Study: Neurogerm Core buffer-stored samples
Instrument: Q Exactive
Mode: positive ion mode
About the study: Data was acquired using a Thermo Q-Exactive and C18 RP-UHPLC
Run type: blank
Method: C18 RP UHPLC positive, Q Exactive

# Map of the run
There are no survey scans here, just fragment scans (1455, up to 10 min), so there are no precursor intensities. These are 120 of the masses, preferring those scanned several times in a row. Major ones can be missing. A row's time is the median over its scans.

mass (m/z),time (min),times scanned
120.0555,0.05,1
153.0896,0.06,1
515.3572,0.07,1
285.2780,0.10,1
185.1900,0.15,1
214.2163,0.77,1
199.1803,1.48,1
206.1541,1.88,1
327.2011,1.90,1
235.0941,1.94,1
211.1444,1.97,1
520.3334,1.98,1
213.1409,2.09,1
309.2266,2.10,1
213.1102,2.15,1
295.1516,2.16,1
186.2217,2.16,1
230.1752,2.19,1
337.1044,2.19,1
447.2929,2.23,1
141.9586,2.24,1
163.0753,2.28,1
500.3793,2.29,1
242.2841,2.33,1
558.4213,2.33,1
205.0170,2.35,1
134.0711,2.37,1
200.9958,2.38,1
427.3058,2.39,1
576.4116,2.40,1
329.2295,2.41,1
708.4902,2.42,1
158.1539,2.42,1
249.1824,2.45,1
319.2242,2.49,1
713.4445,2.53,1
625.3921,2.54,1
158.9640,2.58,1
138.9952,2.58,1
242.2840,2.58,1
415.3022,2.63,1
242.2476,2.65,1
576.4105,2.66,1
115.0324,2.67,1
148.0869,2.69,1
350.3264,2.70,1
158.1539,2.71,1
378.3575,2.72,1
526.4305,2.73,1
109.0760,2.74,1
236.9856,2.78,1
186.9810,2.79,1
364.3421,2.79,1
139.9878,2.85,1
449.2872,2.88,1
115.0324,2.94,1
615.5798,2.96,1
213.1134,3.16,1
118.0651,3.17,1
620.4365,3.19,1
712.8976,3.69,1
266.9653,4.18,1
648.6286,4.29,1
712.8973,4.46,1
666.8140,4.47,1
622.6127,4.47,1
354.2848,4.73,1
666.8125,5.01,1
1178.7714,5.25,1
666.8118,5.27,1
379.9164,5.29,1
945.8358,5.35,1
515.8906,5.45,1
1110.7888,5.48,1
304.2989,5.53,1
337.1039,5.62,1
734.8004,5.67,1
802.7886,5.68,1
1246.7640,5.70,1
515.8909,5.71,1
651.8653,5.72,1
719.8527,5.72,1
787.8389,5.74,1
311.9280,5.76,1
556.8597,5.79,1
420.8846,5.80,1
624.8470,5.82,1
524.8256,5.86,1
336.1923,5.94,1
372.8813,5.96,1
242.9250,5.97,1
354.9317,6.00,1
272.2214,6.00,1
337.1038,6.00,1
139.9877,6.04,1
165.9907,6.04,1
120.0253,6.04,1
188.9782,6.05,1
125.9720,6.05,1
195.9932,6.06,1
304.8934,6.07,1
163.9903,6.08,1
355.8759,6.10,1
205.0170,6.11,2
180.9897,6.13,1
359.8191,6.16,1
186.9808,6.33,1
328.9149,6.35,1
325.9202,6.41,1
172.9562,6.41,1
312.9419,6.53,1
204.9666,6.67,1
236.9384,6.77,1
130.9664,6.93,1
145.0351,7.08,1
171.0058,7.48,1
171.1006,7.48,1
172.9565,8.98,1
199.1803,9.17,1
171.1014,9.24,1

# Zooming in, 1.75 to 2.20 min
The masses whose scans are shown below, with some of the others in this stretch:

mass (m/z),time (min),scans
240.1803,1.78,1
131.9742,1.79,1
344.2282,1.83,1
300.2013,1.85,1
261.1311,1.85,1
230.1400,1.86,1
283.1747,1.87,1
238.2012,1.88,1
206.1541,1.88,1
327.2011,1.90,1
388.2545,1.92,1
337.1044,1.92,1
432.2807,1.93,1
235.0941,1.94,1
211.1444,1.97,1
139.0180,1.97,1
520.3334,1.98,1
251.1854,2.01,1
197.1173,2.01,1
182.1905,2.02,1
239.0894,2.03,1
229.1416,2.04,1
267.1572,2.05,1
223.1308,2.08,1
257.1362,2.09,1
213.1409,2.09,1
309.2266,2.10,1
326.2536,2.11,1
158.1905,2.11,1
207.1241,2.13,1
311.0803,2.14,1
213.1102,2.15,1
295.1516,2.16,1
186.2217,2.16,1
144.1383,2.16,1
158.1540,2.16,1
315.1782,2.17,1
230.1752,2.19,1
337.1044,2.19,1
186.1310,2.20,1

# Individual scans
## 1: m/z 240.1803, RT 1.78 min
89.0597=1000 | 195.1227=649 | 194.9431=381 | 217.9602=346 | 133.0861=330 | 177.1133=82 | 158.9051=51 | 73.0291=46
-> C10H26NO5+; most likely C10H22O5 as [M+NH4]+. No structure assigned. Confidence 0.78. Class: Organooxygen compounds.
Chance of each structure for C10H22O5 [M+NH4]+: 3,6,9,12-Tetraoxatetradecan-1-ol, CCOCCOCCOCCOCCO 29% | not listed 71%
Annotated peaks: 73.0291 C3H5O2+ | 89.0597 C4H9O2+ | 195.1227 C8H19O5+ loss of C2H7N

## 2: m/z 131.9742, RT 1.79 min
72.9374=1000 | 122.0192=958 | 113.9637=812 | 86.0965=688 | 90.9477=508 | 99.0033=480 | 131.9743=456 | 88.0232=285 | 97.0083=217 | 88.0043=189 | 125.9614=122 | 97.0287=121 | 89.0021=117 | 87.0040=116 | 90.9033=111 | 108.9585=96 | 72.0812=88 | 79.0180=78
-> Probably not a sample metabolite as such: iron adduct ion, FeC2H6NO2+. Confidence 0.97.

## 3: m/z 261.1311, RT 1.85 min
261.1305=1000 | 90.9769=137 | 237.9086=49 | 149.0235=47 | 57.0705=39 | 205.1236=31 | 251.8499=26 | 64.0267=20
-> The ion is C10H22NaO6+. This ion alone may not settle the call.

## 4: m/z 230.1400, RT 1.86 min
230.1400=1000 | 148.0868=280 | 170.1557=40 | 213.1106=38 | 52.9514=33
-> C12H16N5+; most likely C12H15N5 as [M+H]+. No structure assigned. Confidence 0.89.
Annotated peaks: 148.0868 C8H10N3+ loss of C4H6N2 | 230.1400 C12H16N5+ (precursor)

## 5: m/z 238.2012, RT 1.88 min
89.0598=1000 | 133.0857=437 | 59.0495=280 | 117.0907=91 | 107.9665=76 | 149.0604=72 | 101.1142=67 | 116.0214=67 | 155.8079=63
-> Best ion formula, uncertain: C11H28NO4+. Confidence 0.66. Class: Organooxygen compounds.
Chance of each structure for C11H24O4 [M+NH4]+: 2-[2-(2-pentoxyethoxy)ethoxy]ethanol, CCCCCOCCOCCOCCO 6% | 1-[2-[2-(2-methoxyethoxy)ethoxy]ethoxy]butane, CCCCOCCOCCOCCOC 4% | not listed 90%
Annotated peaks: 59.0495 C3H7O+ | 89.0598 C4H9O2+ | 117.0907 C6H13O2+

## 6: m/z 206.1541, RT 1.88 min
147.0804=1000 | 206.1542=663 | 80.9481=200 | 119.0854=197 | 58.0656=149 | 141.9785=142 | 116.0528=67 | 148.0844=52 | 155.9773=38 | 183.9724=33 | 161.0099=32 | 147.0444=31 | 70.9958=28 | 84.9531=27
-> Best ion formula, uncertain: C13H20NO+. This spectrum alone may not be enough to confirm it. Confidence 0.84.
Chance of each structure: CC(=O)c1ccc(CC[N+](C)(C)C)cc1 as [M]+ (in silico) 9% | CCCNC1CCc2c(O)cccc2C1 as [M+H]+ 9% | not listed 82%
Annotated peaks: 58.0656 C3H8N+ | 119.0854 C9H11+ loss of C4H9NO | 147.0804 C10H11O+ loss of C3H9N | 206.1542 C13H20NO+ (precursor)

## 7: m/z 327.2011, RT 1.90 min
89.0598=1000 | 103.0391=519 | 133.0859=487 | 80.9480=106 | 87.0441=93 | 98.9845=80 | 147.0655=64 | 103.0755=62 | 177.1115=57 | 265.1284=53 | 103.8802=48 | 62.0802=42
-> C14H30O8, seen as [M+H]+; assigned to heptaethylene glycol, OCCOCCOCCOCCOCCOCCOCCO. Confidence 0.92. Class: Organooxygen compounds.
Chance of each structure for C14H30O8 [M+H]+: heptaethylene glycol, OCCOCCOCCOCCOCCOCCOCCO 92% | not listed 8%
Annotated peaks: 87.0441 C4H7O2+ | 89.0598 C4H9O2+ (piece *CCOCCO) | 103.0391 C4H7O3+ | 103.0755 C5H11O2+ | 133.0859 C6H13O3+ (piece *CCOCCOCCO) | 147.0655 C6H11O4+ | 177.1115 C8H17O4+ (piece *CCOCCOCCOCCO) | 265.1284 C11H21O7+

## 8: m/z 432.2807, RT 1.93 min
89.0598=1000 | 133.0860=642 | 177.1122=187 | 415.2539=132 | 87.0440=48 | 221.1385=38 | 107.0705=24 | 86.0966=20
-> Likely Nonaethylene glycol, OCCOCCOCCOCCOCCOCCOCCOCCOCCO (C18H38O10, [M+NH4]+). Confidence 0.88. Class: Organooxygen compounds.
Chance of each structure for C18H38O10 [M+NH4]+: Nonaethylene glycol, OCCOCCOCCOCCOCCOCCOCCOCCOCCO 88% | not listed 12%
Annotated peaks: 87.0440 C4H7O2+ | 89.0598 C4H9O2+ (piece *CCOCCO) | 133.0860 C6H13O3+ (piece *CCOCCOCCO) | 177.1122 C8H17O4+ (piece *CCOCCOCCOCCO) | 415.2539 C18H39O10+ loss of NH3

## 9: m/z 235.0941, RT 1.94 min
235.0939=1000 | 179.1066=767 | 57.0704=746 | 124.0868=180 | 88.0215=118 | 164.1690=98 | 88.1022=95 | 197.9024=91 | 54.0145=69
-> Best ion formula, uncertain: C12H12N4Na+. This ion alone may not settle the call.

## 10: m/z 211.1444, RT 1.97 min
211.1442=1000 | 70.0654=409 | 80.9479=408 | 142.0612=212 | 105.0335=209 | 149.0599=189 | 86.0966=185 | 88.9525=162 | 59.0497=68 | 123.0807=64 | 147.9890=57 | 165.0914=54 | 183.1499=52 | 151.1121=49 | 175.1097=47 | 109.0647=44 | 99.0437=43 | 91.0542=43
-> The ion is C11H19N2O2+. Confidence 0.94. Class: Carboxylic acids and derivatives.
Chance of each structure for C11H18N2O2 [M+H]+: Cyclo(proline-leucine), CC(C)CC1NC(=O)C2CCCN2C1=O 16% | not listed 84%
Annotated peaks: 59.0497 C3H7O+ | 70.0654 C4H8N+ | 86.0966 C5H12N+ | 91.0542 C7H7+ | 99.0437 C5H7O2+ | 105.0335 C7H5O+ | 109.0647 C7H9O+ | 123.0807 C8H11O+ loss of C3H8N2O | 151.1121 C10H15O+ loss of CH4N2O | 165.0914 C10H13O2+ loss of CH6N2 | 183.1499 C10H19N2O+ loss of CO | 211.1442 C11H19N2O2+ (precursor)

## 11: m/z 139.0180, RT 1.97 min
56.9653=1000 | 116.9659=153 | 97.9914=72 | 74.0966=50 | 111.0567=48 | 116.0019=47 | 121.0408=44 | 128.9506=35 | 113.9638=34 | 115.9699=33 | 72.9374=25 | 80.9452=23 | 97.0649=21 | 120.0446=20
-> Reads as inorganic or metal-containing ion. Confidence 0.80.

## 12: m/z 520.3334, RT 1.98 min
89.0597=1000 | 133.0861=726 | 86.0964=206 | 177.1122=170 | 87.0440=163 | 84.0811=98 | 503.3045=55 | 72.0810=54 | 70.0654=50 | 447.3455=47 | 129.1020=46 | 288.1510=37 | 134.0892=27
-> The ion is C22H50NO12+. Confidence 0.98. Class: Organooxygen compounds.
Annotated peaks: 87.0440 C4H7O2+ | 89.0597 C4H9O2+ | 133.0861 C6H13O3+ | 177.1122 C8H17O4+ | 503.3045 C22H47O12+ loss of NH3

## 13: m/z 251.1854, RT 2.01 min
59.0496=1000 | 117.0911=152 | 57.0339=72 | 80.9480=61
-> [M+H]+ of C12H26O5; a weak lead is Tetrapropylene glycol, CC(O)COC(C)COC(C)COC(C)CO or something close to it. Confidence 0.51. Class: Organooxygen compounds.
Chance of each structure for C12H26O5 [M+H]+: Tetrapropylene glycol, CC(O)COC(C)COC(C)COC(C)CO 33% | CC(O)COCC(C)OC(C)COCC(C)O 7% | 1-[2-[2-(2-hydroxypropoxy)propoxy]propoxy]propan-2-ol, CC(O)COCC(C)OCC(C)OCC(C)O 6% | 3-[3-[3-(3-hydroxypropoxy)propoxy]propoxy]propan-1-ol, OCCCOCCCOCCCOCCCO 4% | not listed 50%
Annotated peaks: 57.0339 C3H5O+ | 59.0496 C3H7O+ | 117.0911 C6H13O2+

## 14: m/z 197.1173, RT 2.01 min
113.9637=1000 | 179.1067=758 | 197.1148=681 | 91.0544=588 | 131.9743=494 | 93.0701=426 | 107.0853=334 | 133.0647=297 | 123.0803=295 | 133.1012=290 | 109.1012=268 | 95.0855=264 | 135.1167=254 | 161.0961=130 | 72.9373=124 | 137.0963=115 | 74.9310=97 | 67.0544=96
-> Neutral losses: H2O to 179.1067, 2 H2O to 161.0961, C2H4O2 to 137.0963, CH2O2 + H2O to 133.1012.

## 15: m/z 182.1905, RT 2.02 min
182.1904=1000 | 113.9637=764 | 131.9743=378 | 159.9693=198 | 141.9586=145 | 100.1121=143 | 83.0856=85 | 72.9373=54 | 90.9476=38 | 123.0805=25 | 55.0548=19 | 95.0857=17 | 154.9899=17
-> The ion is C12H24N+. Some main peaks are unassigned, so the spectrum may be mixed.

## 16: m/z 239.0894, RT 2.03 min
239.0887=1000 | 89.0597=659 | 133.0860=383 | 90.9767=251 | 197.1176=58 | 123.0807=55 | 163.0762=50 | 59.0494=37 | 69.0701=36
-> Unknown.

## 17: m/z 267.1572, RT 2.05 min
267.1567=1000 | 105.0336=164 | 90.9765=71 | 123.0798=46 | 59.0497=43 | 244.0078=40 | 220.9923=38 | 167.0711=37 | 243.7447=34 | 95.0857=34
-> No annotation.

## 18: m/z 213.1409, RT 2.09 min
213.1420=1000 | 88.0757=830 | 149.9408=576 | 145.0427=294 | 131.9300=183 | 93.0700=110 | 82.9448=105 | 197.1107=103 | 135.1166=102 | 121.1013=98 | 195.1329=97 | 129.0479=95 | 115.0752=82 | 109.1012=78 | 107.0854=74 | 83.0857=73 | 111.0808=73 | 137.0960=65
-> Not annotated.

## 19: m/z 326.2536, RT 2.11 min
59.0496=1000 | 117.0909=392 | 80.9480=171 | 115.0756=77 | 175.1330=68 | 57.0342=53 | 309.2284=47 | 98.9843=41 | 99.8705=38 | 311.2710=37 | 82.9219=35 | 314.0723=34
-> Tentatively PPG (5), CC(O)COC(C)COC(C)COC(C)COC(C)CO (C15H32O6, [M+NH4]+). Confidence 0.69. Class: Organooxygen compounds.
Chance of each structure for C15H32O6 [M+NH4]+: PPG (5), CC(O)COC(C)COC(C)COC(C)COC(C)CO 69% | OCCCOCCCOCCCOCCCOCCCO 9% | CC(O)COCC(C)OC(C)COCC(C)OC(C)CO 3% | not listed 19%
Annotated peaks: 57.0342 C3H5O+ | 59.0496 C3H7O+ | 115.0756 C6H11O2+ | 117.0909 C6H13O2+ | 175.1330 C9H19O3+ | 309.2284 C15H33O6+ loss of NH3

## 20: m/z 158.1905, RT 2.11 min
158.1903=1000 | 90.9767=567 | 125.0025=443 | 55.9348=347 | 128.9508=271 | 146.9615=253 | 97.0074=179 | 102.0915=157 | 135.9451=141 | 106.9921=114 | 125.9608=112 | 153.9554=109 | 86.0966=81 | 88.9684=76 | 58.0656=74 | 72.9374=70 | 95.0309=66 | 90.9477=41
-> Unassigned.

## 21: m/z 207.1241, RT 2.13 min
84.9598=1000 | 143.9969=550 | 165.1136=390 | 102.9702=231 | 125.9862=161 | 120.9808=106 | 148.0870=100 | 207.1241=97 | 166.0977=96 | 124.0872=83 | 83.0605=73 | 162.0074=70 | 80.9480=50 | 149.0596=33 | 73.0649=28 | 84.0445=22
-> Best ion formula, uncertain: C10H15N4O+. This spectrum alone may not be enough to confirm it. Some main peaks are unassigned, so the spectrum may be mixed.

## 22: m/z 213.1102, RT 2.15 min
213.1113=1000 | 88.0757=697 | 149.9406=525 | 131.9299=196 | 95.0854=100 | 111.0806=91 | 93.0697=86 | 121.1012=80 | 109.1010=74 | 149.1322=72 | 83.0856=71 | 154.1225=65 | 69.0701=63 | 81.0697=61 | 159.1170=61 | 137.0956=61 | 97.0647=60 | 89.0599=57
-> Unassigned.

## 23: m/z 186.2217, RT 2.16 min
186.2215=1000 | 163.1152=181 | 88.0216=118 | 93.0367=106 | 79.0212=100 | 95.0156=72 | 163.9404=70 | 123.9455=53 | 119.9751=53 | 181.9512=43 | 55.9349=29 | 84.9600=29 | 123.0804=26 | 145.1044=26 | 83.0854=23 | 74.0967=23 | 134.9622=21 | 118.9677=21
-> Best ion formula, uncertain: C12H28N+.

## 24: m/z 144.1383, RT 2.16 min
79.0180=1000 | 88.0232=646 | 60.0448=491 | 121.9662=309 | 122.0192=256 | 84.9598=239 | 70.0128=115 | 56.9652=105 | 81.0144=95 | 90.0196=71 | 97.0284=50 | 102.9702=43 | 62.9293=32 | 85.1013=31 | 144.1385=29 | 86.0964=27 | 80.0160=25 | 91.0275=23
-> C8H18NO+; most likely C8H17NO as [M+H]+. No structure assigned. Some main peaks are unassigned, so the spectrum may be mixed.

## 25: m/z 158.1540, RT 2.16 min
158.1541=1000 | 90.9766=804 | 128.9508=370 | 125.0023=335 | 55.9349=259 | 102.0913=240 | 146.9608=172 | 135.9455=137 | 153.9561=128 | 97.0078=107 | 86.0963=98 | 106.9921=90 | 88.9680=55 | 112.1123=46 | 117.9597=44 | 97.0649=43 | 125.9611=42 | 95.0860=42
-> C9H20NO+; most likely C9H19NO as [M+H]+. No structure assigned. Some main peaks are unassigned, so the spectrum may be mixed.

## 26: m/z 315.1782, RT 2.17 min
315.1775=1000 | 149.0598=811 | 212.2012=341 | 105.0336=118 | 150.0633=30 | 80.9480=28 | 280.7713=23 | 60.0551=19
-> Best ion formula, uncertain: C19H24NO3+. The selected precursor is its M+1 isotope peak. Confidence 0.63.

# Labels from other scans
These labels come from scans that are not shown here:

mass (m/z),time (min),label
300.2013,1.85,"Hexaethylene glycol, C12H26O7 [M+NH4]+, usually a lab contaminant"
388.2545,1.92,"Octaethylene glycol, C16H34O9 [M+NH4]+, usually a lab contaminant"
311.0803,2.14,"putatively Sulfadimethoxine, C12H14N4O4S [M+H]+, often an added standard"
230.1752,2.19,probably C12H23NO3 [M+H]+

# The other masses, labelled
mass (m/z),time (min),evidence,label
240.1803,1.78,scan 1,probably C10H22O5 [M+NH4]+
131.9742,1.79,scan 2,probably an iron adduct ion
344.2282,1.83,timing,"probably [M+NH4]+ of the molecule that gives 327.2011 (heptaethylene glycol), usually a lab contaminant"
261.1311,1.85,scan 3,probably C10H22NaO6+
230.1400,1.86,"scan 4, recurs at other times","probably C12H15N5 [M+H]+ (perhaps background, or a peak's tail)"
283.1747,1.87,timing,"probably [M+H]+ of the molecule that gives 300.2013 (Hexaethylene glycol), usually a lab contaminant"
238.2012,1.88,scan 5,tentatively C11H28NO4+
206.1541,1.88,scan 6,tentatively C13H20NO+
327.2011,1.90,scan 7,"heptaethylene glycol, C14H30O8 [M+H]+, usually a lab contaminant"
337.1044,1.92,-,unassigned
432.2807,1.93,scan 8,"likely Nonaethylene glycol, C18H38O10 [M+NH4]+, usually a lab contaminant"
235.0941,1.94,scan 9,tentatively C12H12N4Na+
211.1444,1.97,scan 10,C11H19N2O2+
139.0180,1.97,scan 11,probably an inorganic or metal-containing ion
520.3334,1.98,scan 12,C22H50NO12+
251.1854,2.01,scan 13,"tentatively Tetrapropylene glycol or an isomer, C12H26O5 [M+H]+, usually a lab contaminant"
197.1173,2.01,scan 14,unassigned
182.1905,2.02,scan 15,probably C12H24N+ (the spectrum may be mixed)
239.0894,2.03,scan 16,unassigned
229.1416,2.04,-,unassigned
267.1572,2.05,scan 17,unassigned
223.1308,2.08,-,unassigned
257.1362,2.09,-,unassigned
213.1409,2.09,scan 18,unassigned
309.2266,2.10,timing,"probably [M+H]+ of the molecule that gives 326.2536 (tentatively PPG (5)), usually a lab contaminant"
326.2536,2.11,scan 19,"tentatively PPG (5), C15H32O6 [M+NH4]+, usually a lab contaminant"
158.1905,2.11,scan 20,unassigned
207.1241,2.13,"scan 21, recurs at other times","tentatively C10H15N4O+ (the spectrum may be mixed) (perhaps background, or a peak's tail)"
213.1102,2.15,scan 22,unassigned
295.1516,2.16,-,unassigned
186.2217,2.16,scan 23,tentatively C12H28N+
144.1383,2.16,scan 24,probably C8H17NO [M+H]+ (the spectrum may be mixed)
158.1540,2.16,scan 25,probably C9H19NO [M+H]+ (the spectrum may be mixed)
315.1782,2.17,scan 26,perhaps an isotope peak of C19H24NO3+
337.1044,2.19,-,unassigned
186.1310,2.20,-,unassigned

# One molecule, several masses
- At 1.85 min, 2 masses probably come from one molecule, Hexaethylene glycol (C12H26O7), usually a lab contaminant: 300.2013 [M+NH4]+ and 283.1747 [M+H]+.
- At 1.90 min, 2 masses probably come from one molecule, heptaethylene glycol (C14H30O8), usually a lab contaminant: 327.2011 [M+H]+ and 344.2282 [M+NH4]+.
- At 2.11 min, 2 masses probably come from one molecule, tentatively PPG (5) (C15H32O6), usually a lab contaminant: 326.2536 [M+NH4]+ and 309.2266 [M+H]+.